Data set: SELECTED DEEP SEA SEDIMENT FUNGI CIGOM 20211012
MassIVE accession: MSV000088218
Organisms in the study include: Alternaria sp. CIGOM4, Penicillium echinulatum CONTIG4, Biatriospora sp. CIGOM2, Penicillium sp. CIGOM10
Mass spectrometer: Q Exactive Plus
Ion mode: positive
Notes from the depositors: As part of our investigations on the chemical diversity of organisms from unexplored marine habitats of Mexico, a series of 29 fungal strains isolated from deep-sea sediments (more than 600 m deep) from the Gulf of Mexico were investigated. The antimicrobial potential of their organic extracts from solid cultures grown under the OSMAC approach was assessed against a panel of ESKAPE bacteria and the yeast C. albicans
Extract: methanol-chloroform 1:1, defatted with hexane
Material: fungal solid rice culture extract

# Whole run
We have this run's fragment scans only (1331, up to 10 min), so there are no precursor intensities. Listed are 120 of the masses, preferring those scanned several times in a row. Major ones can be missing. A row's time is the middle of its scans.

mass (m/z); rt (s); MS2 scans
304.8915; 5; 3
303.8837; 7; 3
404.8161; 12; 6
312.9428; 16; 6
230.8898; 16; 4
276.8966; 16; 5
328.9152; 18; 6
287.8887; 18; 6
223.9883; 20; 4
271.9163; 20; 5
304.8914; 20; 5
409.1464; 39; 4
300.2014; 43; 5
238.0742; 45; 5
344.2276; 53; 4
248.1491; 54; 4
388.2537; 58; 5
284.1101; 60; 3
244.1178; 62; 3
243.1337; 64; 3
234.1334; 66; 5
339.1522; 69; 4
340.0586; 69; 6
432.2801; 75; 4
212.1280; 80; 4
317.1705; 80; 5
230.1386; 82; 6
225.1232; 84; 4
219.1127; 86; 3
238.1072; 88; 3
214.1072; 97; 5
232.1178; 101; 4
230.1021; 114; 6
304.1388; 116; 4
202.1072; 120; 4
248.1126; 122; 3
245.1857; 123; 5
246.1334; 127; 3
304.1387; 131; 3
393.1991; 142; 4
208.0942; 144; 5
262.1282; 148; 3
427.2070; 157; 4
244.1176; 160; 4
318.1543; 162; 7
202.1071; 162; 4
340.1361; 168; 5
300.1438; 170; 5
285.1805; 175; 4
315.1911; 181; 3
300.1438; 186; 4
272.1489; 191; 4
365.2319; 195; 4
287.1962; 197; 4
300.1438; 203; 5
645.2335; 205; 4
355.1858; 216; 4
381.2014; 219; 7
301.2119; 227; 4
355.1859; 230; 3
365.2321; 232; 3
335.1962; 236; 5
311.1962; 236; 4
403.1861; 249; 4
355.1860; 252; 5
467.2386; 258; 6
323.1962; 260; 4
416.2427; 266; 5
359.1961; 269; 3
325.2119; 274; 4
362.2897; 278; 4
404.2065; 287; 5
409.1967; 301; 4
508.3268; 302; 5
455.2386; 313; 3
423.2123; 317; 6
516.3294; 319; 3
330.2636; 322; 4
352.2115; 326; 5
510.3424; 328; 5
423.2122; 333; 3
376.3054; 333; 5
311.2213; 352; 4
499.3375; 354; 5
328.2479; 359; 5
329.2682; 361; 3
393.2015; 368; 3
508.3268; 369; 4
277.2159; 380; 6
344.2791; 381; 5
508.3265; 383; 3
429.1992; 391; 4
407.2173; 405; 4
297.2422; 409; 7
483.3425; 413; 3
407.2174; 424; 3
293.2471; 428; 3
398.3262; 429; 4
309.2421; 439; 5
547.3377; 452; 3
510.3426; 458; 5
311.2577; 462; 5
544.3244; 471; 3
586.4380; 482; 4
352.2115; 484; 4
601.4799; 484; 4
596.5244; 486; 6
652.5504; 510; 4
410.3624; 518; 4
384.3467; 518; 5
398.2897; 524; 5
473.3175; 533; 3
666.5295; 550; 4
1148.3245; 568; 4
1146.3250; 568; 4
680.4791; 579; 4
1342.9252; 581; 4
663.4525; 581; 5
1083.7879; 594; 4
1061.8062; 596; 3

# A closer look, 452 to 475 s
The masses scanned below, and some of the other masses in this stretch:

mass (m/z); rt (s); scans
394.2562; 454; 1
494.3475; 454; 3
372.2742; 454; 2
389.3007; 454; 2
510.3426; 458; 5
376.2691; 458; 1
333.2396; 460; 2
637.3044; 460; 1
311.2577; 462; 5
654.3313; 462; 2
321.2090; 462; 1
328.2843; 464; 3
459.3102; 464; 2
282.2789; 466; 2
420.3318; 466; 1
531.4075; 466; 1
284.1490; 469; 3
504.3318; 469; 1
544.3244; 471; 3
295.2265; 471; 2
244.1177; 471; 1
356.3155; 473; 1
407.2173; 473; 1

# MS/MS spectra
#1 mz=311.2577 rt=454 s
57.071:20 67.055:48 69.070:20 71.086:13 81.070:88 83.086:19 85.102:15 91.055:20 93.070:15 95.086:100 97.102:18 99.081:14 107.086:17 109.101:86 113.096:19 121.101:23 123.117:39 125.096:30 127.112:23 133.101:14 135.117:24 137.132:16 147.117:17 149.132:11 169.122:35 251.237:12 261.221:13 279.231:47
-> Composition C19H35O3+; not identified further. (p = 1.00).
Peaks: 279.231 C18H31O2+ (loss of CH4O); 251.237 C17H31O+ (loss of C2H4O2); 169.122 C10H17O2+; 149.132 C11H17+; 147.117 C11H15+; 137.132 C10H17+; 135.117 C10H15+; 133.101 C10H13+; 127.112 C8H15O+; 125.096 C8H13O+; 123.117 C9H15+; 121.101 C9H13+; 113.096 C7H13O+; 109.101 C8H13+; 107.086 C8H11+; 99.081 C6H11O+; 97.102 C7H13+; 95.086 C7H11+; 93.070 C7H9+; 91.055 C7H7+; 85.102 C6H13+; 83.086 C6H11+; 81.070 C6H9+; 71.086 C5H11+; 69.070 C5H9+; 67.055 C5H7+; 57.071 C4H9+

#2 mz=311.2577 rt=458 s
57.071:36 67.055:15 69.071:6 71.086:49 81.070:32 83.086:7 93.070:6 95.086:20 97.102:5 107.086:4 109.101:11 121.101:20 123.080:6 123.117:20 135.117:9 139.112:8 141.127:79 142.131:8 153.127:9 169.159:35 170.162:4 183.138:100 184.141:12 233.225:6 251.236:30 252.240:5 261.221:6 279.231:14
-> Ion C19H35O3+, likely [M+H]+ of C19H34O3; structure open. (p = 0.79).
Peaks: 251.236 C17H31O+ (loss of C2H4O2); 183.138 C11H19O2+; 169.159 C11H21O+; 153.127 C10H17O+; 141.127 C9H17O+; 139.112 C9H15O+; 135.117 C10H15+; 123.117 C9H15+; 123.080 C8H11O+; 121.101 C9H13+; 109.101 C8H13+; 97.102 C7H13+; 95.086 C7H11+; 93.070 C7H9+; 83.086 C6H11+; 81.070 C6H9+; 71.086 C5H11+; 69.071 C5H9+; 67.055 C5H7+; 57.071 C4H9+

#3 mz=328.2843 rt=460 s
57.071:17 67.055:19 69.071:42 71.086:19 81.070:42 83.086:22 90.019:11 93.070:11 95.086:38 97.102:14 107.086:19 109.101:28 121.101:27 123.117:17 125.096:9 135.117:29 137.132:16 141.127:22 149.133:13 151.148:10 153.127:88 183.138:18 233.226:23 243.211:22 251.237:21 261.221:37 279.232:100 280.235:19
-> Elutes with scan 2, and together they fit one molecule, C19H34O3, as [M+H]+ there and [M+NH4]+ here. Tentatively the lipid FA 18:2;O methyl ester (C19H34O3, [M+NH4]+). (p = 0.56).
Peaks: 279.232 C18H31O2+; 251.237 C17H31O+ (loss of C2H7NO2); 243.211 C18H27+; 233.226 C17H29+; 183.138 C11H19O2+; 153.127 C10H17O+; 151.148 C11H19+; 149.133 C11H17+; 141.127 C9H17O+; 137.132 C10H17+; 135.117 C10H15+; 125.096 C8H13O+; 123.117 C9H15+; 121.101 C9H13+; 109.101 C8H13+; 107.086 C8H11+; 97.102 C7H13+; 95.086 C7H11+; 93.070 C7H9+; 83.086 C6H11+; 81.070 C6H9+; 71.086 C5H11+; 69.071 C5H9+; 67.055 C5H7+; 57.071 C4H9+

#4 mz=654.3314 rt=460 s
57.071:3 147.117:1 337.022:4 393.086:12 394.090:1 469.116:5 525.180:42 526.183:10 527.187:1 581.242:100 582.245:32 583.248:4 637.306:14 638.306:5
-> Best ion formula, uncertain: C33H54NO8P2+. The call may need more than this one scan. (p = 0.69).
Candidates for C33H50O8P2 [M+NH4]+, with the chance of each: 34% CC(C)(C)c1ccc(OP2(=O)OCC3(CO2)COP(=O)(Oc2ccc(C(C)(C)C)cc2C(C)(C)C)OC3)c(C(C)(C)C)c1; 66% something else
Peaks: 637.306 C33H51O8P2+ (loss of NH3); 581.242 C29H43O8P2+ (loss of C4H11N); 525.180 C25H35O8P2+

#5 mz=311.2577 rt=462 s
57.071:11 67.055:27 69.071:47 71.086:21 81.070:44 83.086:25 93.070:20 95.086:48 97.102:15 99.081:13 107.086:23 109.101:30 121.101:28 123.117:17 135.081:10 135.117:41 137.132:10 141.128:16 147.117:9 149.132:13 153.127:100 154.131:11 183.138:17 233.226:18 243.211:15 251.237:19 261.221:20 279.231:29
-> Elutes with scan 3, and the two masses fit one molecule, C19H34O3, as [M+NH4]+ there and [M+H]+ here. Likely the lipid FA 18:2;O methyl ester (C19H34O3, [M+H]+). (p = 0.78).
Peaks: 261.221 C18H29O+; 251.237 C17H31O+ (loss of C2H4O2); 243.211 C18H27+; 233.226 C17H29+ (loss of C2H6O3); 183.138 C11H19O2+; 153.127 C10H17O+; 149.132 C11H17+; 147.117 C11H15+; 141.128 C9H17O+; 137.132 C10H17+; 135.117 C10H15+; 135.081 C9H11O+; 123.117 C9H15+; 121.101 C9H13+; 109.101 C8H13+; 107.086 C8H11+; 99.081 C6H11O+; 97.102 C7H13+; 95.086 C7H11+; 93.070 C7H9+; 83.086 C6H11+; 81.070 C6H9+; 71.086 C5H11+; 69.071 C5H9+; 67.055 C5H7+; 57.071 C4H9+

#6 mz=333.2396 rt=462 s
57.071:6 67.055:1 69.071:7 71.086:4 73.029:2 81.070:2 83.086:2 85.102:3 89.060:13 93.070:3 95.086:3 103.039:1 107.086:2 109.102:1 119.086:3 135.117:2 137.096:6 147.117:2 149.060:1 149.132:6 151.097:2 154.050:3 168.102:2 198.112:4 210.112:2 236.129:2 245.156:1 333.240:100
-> Elutes with scan 5, and the two masses fit one molecule, C19H34O3, as [M+H]+ there and [M+Na]+ here. Tentatively the lipid FA 18:2;O methyl ester (C19H34O3, [M+Na]+). This ion alone may not settle the call. (p = 0.61).
Peaks: 333.240 C19H34NaO3+ precursor; 149.132 C11H17+; 147.117 C11H15+; 137.096 C9H13O+; 135.117 C10H15+; 119.086 C9H11+; 109.102 C8H13+; 107.086 C8H11+; 103.039 C4H7O3+; 95.086 C7H11+; 93.070 C7H9+; 85.102 C6H13+; 83.086 C6H11+; 81.070 C6H9+; 73.029 C3H5O2+; 71.086 C5H11+; 69.071 C5H9+; 67.055 C5H7+; 57.071 C4H9+

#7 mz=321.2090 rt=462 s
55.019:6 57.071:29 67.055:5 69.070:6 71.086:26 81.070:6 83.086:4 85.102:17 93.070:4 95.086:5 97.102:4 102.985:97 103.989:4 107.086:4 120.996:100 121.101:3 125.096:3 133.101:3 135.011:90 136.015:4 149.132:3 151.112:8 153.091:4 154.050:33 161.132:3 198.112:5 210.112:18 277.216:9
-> Ion C16H33O4S+, likely [M+H]+ of C16H32O4S; structure open. (p = 0.94).
Candidates for C16H32O4S [M+H]+, with the chance of each: 14% CCCCCCCCCCCCS(=O)(=O)CCC(=O)OC (in silico); 86% something else
Peaks: 151.112 C10H15O+; 135.011 C4H7O3S+; 120.996 C3H5O3S+; 107.086 C8H11+; 102.985 C3H3O2S+; 97.102 C7H13+; 95.086 C7H11+; 85.102 C6H13+; 81.070 C6H9+; 71.086 C5H11+; 69.070 C5H9+; 67.055 C5H7+; 57.071 C4H9+; 55.019 C3H3O+

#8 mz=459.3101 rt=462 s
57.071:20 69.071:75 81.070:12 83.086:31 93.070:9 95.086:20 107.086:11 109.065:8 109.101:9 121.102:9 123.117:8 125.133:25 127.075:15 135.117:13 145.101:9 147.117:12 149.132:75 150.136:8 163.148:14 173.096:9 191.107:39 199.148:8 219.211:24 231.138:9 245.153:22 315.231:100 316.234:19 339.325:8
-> Composition C28H43O5+; not identified further. (p = 0.98).
Peaks: 245.153 C16H21O2+; 231.138 C15H19O2+; 219.211 C16H27+; 199.148 C15H19+; 191.107 C12H15O2+; 173.096 C12H13O+; 163.148 C12H19+; 149.132 C11H17+; 147.117 C11H15+; 145.101 C11H13+; 135.117 C10H15+; 127.075 C7H11O2+; 125.133 C9H17+; 123.117 C9H15+; 121.102 C9H13+; 109.101 C8H13+; 109.065 C7H9O+; 107.086 C8H11+; 95.086 C7H11+; 93.070 C7H9+; 83.086 C6H11+; 81.070 C6H9+; 69.071 C5H9+; 57.071 C4H9+

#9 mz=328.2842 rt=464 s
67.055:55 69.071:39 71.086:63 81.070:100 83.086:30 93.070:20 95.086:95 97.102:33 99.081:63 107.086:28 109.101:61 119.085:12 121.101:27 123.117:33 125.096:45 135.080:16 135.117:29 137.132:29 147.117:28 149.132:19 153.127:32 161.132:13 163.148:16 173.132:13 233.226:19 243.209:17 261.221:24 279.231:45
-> Elutes with scan 5, and together they fit one molecule, C19H34O3, as [M+H]+ there and [M+NH4]+ here. That would make the ion C19H38NO3+.
Peaks: 261.221 C18H29O+; 233.226 C17H29+; 173.132 C13H17+; 163.148 C12H19+; 161.132 C12H17+; 153.127 C10H17O+; 149.132 C11H17+; 147.117 C11H15+; 137.132 C10H17+; 135.117 C10H15+; 135.080 C9H11O+; 125.096 C8H13O+; 123.117 C9H15+; 121.101 C9H13+; 119.085 C9H11+; 109.101 C8H13+; 107.086 C8H11+; 99.081 C6H11O+; 97.102 C7H13+; 95.086 C7H11+; 93.070 C7H9+; 83.086 C6H11+; 81.070 C6H9+; 71.086 C5H11+; 69.071 C5H9+; 67.055 C5H7+

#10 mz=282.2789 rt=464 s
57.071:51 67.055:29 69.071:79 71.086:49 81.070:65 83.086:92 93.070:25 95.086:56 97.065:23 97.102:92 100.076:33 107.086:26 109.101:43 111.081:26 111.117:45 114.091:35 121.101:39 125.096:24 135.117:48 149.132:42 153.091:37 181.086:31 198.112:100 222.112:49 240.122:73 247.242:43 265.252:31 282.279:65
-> Ion C18H36NO+, likely [M+H]+ of C18H35NO; structure open. (p = 0.84).
Peaks: 282.279 C18H36NO+ precursor; 247.242 C18H31+ (loss of H2O + NH3); 149.132 C11H17+; 135.117 C10H15+; 125.096 C8H13O+; 121.101 C9H13+; 114.091 C6H12NO+; 111.117 C8H15+; 111.081 C7H11O+; 109.101 C8H13+; 107.086 C8H11+; 100.076 C5H10NO+; 97.102 C7H13+; 97.065 C6H9O+; 95.086 C7H11+; 93.070 C7H9+; 83.086 C6H11+; 81.070 C6H9+; 71.086 C5H11+; 69.071 C5H9+; 67.055 C5H7+; 57.071 C4H9+

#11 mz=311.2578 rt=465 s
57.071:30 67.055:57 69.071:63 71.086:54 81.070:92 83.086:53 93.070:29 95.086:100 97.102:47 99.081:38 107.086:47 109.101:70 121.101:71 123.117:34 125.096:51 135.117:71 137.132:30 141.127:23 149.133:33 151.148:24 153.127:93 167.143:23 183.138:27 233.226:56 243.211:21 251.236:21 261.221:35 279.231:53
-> Appears at about the same time as scan 3, and together they fit one molecule, C19H34O3, as [M+NH4]+ there and [M+H]+ here. So this ion is probably C19H35O3+.
Peaks: 261.221 C18H29O+; 243.211 C18H27+; 233.226 C17H29+ (loss of C2H6O3); 183.138 C11H19O2+; 167.143 C11H19O+; 153.127 C10H17O+; 151.148 C11H19+; 149.133 C11H17+; 141.127 C9H17O+; 137.132 C10H17+; 135.117 C10H15+; 125.096 C8H13O+; 123.117 C9H15+; 121.101 C9H13+; 109.101 C8H13+; 107.086 C8H11+; 99.081 C6H11O+; 97.102 C7H13+; 95.086 C7H11+; 93.070 C7H9+; 83.086 C6H11+; 81.070 C6H9+; 71.086 C5H11+; 69.071 C5H9+; 67.055 C5H7+; 57.071 C4H9+

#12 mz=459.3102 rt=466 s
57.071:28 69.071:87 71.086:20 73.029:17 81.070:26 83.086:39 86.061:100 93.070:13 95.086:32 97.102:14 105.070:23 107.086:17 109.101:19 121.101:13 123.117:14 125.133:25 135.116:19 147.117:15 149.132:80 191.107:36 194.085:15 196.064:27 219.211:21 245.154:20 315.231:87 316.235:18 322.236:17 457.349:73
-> By mass alone: 149.132 C11H17+, 147.117 C11H15+, 125.133 C9H17+, 123.117 C9H15+, 121.101 C9H13+, 109.101 C8H13+, 107.086 C8H11+, 105.070 C8H9+, 97.102 C7H13+, 95.086 C7H11+, 93.070 C7H9+, 86.061 C4H8NO+, 83.086 C6H11+, 81.070 C6H9+.

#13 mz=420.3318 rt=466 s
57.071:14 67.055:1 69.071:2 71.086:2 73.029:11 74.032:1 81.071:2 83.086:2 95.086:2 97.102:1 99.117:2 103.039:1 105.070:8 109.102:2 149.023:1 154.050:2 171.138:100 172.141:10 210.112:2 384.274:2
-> [M+NH4]+ of C22H42O6, probably Triethylene glycol bis(2-ethylhexanoate), CCCCC(CC)C(=O)OCCOCCOCCOC(=O)C(CC)CCCC. (p = 0.85).
Candidates for C22H42O6 [M+NH4]+, with the chance of each: 85% Triethylene glycol bis(2-ethylhexanoate), CCCCC(CC)C(=O)OCCOCCOCCOC(=O)C(CC)CCCC; 15% something else
Peaks: 171.138 C10H19O2+ (piece *CCOC(=O)C(CC)CCCC); 105.070 C8H9+; 73.029 C3H5O2+; 57.071 C4H9+ (piece *CCCC)

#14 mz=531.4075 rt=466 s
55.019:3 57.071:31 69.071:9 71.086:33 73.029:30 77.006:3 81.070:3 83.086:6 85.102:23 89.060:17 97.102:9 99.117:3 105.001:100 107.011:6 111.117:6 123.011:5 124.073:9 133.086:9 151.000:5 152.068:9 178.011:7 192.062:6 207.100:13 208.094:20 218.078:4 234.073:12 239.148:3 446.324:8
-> [M+H]+ of C30H58O5S; probably CCCCCCCCCCCCOC(=O)CCSCCC(=O)OCCCCCCC(O)CCCCC or a near isomer. (p = 0.78). Likely class: Carboxylic acids and derivatives. This scan alone may not settle the call.
Peaks: 123.011 C3H7O3S+; 111.117 C8H15+; 105.001 C3H5O2S+; 97.102 C7H13+; 85.102 C6H13+; 83.086 C6H11+; 73.029 C3H5O2+; 71.086 C5H11+; 69.071 C5H9+; 57.071 C4H9+

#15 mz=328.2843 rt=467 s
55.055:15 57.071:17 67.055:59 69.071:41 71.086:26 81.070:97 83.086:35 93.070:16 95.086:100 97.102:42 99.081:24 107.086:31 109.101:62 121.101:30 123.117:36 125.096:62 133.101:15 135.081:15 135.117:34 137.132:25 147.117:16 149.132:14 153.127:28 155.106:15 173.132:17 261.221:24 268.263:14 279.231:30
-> Comes out with scan 5, and together they fit one molecule, C19H34O3, as [M+H]+ there and [M+NH4]+ here. The ion is then C19H38NO3+.
Peaks: 279.231 C18H31O2+; 268.263 C17H34NO+ (loss of C2H4O2); 173.132 C13H17+; 155.106 C9H15O2+; 153.127 C10H17O+; 149.132 C11H17+; 147.117 C11H15+; 137.132 C10H17+; 135.117 C10H15+; 135.081 C9H11O+; 133.101 C10H13+; 125.096 C8H13O+; 123.117 C9H15+; 121.101 C9H13+; 109.101 C8H13+; 107.086 C8H11+; 99.081 C6H11O+; 97.102 C7H13+; 95.086 C7H11+; 93.070 C7H9+; 83.086 C6H11+; 81.070 C6H9+; 71.086 C5H11+; 69.071 C5H9+; 67.055 C5H7+; 57.071 C4H9+; 55.055 C4H7+

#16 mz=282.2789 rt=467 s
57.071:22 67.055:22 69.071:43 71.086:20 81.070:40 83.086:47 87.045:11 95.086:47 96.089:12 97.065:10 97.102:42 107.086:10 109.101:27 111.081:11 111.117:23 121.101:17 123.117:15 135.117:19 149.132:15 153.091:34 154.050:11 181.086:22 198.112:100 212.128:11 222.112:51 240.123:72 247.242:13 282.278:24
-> Composition C18H36NO+; not identified further. (p = 0.95).
Peaks: 282.278 C18H36NO+ precursor; 247.242 C18H31+ (loss of H2O + NH3); 149.132 C11H17+; 135.117 C10H15+; 123.117 C9H15+; 121.101 C9H13+; 111.117 C8H15+; 111.081 C7H11O+; 109.101 C8H13+; 107.086 C8H11+; 97.102 C7H13+; 97.065 C6H9O+; 95.086 C7H11+; 83.086 C6H11+; 81.070 C6H9+; 71.086 C5H11+; 69.071 C5H9+; 67.055 C5H7+; 57.071 C4H9+

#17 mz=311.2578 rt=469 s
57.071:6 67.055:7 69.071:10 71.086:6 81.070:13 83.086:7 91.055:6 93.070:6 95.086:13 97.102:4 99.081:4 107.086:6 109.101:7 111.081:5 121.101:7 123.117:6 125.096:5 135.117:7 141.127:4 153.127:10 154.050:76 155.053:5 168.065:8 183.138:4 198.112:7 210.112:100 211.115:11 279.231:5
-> Elutes with scan 3, and the two masses fit one molecule, C19H34O3, as [M+NH4]+ there and [M+H]+ here. The ion is then C19H35O3+.

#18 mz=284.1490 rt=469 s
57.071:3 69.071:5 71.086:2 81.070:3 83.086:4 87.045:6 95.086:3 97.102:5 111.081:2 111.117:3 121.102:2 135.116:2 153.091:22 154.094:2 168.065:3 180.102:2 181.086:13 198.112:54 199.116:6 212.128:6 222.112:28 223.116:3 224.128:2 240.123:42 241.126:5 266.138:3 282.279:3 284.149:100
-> Ion C14H22NO5+, likely [M+H]+ of C14H21NO5; structure open. (p = 0.92).
Peaks: 284.149 C14H22NO5+ precursor; 240.123 C12H18NO4+ (loss of C2H4O); 224.128 C12H18NO3+ (loss of C2H4O2); 222.112 C12H16NO3+ (loss of C2H6O2); 212.128 C11H18NO3+ (loss of C3H4O2); 198.112 C10H16NO3+ (loss of C4H6O2); 181.086 C10H13O3+; 180.102 C10H14NO2+; 168.065 C8H10NO3+; 153.091 C9H13O2+; 111.117 C8H15+; 111.081 C7H11O+; 97.102 C7H13+; 95.086 C7H11+; 87.045 C4H7O2+; 83.086 C6H11+; 81.070 C6H9+; 69.071 C5H9+; 57.071 C4H9+

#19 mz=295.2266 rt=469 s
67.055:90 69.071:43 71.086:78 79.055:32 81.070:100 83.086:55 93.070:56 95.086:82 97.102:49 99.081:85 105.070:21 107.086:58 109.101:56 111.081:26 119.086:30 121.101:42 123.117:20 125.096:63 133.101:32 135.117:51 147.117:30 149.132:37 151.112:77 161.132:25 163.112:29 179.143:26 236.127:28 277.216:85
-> Composition C18H31O3+; not identified further. (p = 1.00).
Peaks: 277.216 C18H29O2+ (loss of H2O); 179.143 C12H19O+; 163.112 C11H15O+; 161.132 C12H17+; 151.112 C10H15O+; 149.132 C11H17+; 147.117 C11H15+; 135.117 C10H15+; 133.101 C10H13+; 125.096 C8H13O+; 123.117 C9H15+; 121.101 C9H13+; 119.086 C9H11+; 111.081 C7H11O+; 109.101 C8H13+; 107.086 C8H11+; 105.070 C8H9+; 99.081 C6H11O+; 97.102 C7H13+; 95.086 C7H11+; 93.070 C7H9+; 83.086 C6H11+; 81.070 C6H9+; 79.055 C6H7+; 71.086 C5H11+; 69.071 C5H9+; 67.055 C5H7+

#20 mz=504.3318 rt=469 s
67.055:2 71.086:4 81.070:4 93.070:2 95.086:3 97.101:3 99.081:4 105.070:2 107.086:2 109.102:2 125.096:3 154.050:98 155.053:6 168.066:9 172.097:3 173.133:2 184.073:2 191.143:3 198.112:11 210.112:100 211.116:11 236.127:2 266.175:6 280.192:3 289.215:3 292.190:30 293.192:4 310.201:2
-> By mass alone: 168.066 C8H10NO3+, 154.050 C7H8NO3+.

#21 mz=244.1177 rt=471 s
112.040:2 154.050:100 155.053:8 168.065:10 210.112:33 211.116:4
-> Ion C11H18NO5+, likely [M+H]+ of C11H17NO5; structure open. (p = 0.95).
Peaks: 168.065 C8H10NO3+ (loss of C3H8O2); 154.050 C7H8NO3+ (loss of C4H10O2)

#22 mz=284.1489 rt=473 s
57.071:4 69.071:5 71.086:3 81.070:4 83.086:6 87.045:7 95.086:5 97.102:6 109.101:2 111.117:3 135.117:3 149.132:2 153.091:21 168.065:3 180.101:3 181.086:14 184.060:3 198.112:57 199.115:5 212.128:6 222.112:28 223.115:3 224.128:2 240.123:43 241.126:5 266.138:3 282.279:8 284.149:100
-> Ion C14H22NO5+, likely [M+H]+ of C14H21NO5; structure open. (p = 0.91).
Peaks: 284.149 C14H22NO5+ precursor; 266.138 C14H20NO4+ (loss of H2O); 240.123 C12H18NO4+ (loss of C2H4O); 224.128 C12H18NO3+ (loss of C2H4O2); 222.112 C12H16NO3+ (loss of C2H6O2); 212.128 C11H18NO3+ (loss of C3H4O2); 198.112 C10H16NO3+ (loss of C4H6O2); 184.060 C8H10NO4+; 181.086 C10H13O3+; 168.065 C8H10NO3+; 153.091 C9H13O2+; 149.132 C11H17+; 135.117 C10H15+; 111.117 C8H15+; 109.101 C8H13+; 97.102 C7H13+; 95.086 C7H11+; 87.045 C4H7O2+; 83.086 C6H11+; 81.070 C6H9+; 71.086 C5H11+; 69.071 C5H9+; 57.071 C4H9+

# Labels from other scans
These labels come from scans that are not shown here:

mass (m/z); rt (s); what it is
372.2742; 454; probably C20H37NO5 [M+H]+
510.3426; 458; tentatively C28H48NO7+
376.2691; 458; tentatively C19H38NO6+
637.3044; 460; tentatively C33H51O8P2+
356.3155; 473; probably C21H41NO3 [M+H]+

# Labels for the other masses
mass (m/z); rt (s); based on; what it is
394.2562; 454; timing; probably [M+Na]+ of the molecule that gives 372.2742 (C20H37NO5)
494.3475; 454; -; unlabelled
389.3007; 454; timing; probably [M+NH4]+ of the molecule that gives 372.2742 (C20H37NO5)
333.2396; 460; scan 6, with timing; probably [M+Na]+ of the molecule that gives 311.2577 (likely FA 18:2;O methyl ester)
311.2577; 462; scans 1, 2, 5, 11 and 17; likely FA 18:2;O methyl ester, C19H34O3 [M+H]+
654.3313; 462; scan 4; tentatively C33H54NO8P2+
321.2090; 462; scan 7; probably C16H32O4S [M+H]+
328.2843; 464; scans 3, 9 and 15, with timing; probably [M+NH4]+ of the molecule that gives 311.2577 (likely FA 18:2;O methyl ester)
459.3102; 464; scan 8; C28H43O5+
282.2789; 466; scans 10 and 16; probably C18H35NO [M+H]+
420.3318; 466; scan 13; likely Triethylene glycol bis(2-ethylhexanoate), C22H42O6 [M+NH4]+, usually a lab contaminant
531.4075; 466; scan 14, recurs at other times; likely CCCCCCCCCCCCOC(=O)CCSCCC(=O)OCCCCCCC(O)CCCCC or an isomer, C30H58O5S [M+H]+, usually a lab contaminant (perhaps background, or a peak's tail)
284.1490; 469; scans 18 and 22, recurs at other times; probably C14H21NO5 [M+H]+ (perhaps background, or a peak's tail)
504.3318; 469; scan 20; unlabelled
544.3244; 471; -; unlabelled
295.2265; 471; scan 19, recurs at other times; C18H31O3+ (perhaps background, or a peak's tail)
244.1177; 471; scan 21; probably C11H17NO5 [M+H]+
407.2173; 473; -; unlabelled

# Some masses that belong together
- At 454 s, 3 masses probably come from one molecule, C20H37NO5: 372.2742 [M+H]+, 394.2562 [M+Na]+ and 389.3007 [M+NH4]+.
- At 462 s, 3 masses probably come from one molecule, likely FA 18:2;O methyl ester (C19H34O3): 311.2577 [M+H]+, 333.2396 [M+Na]+ and 328.2843 [M+NH4]+.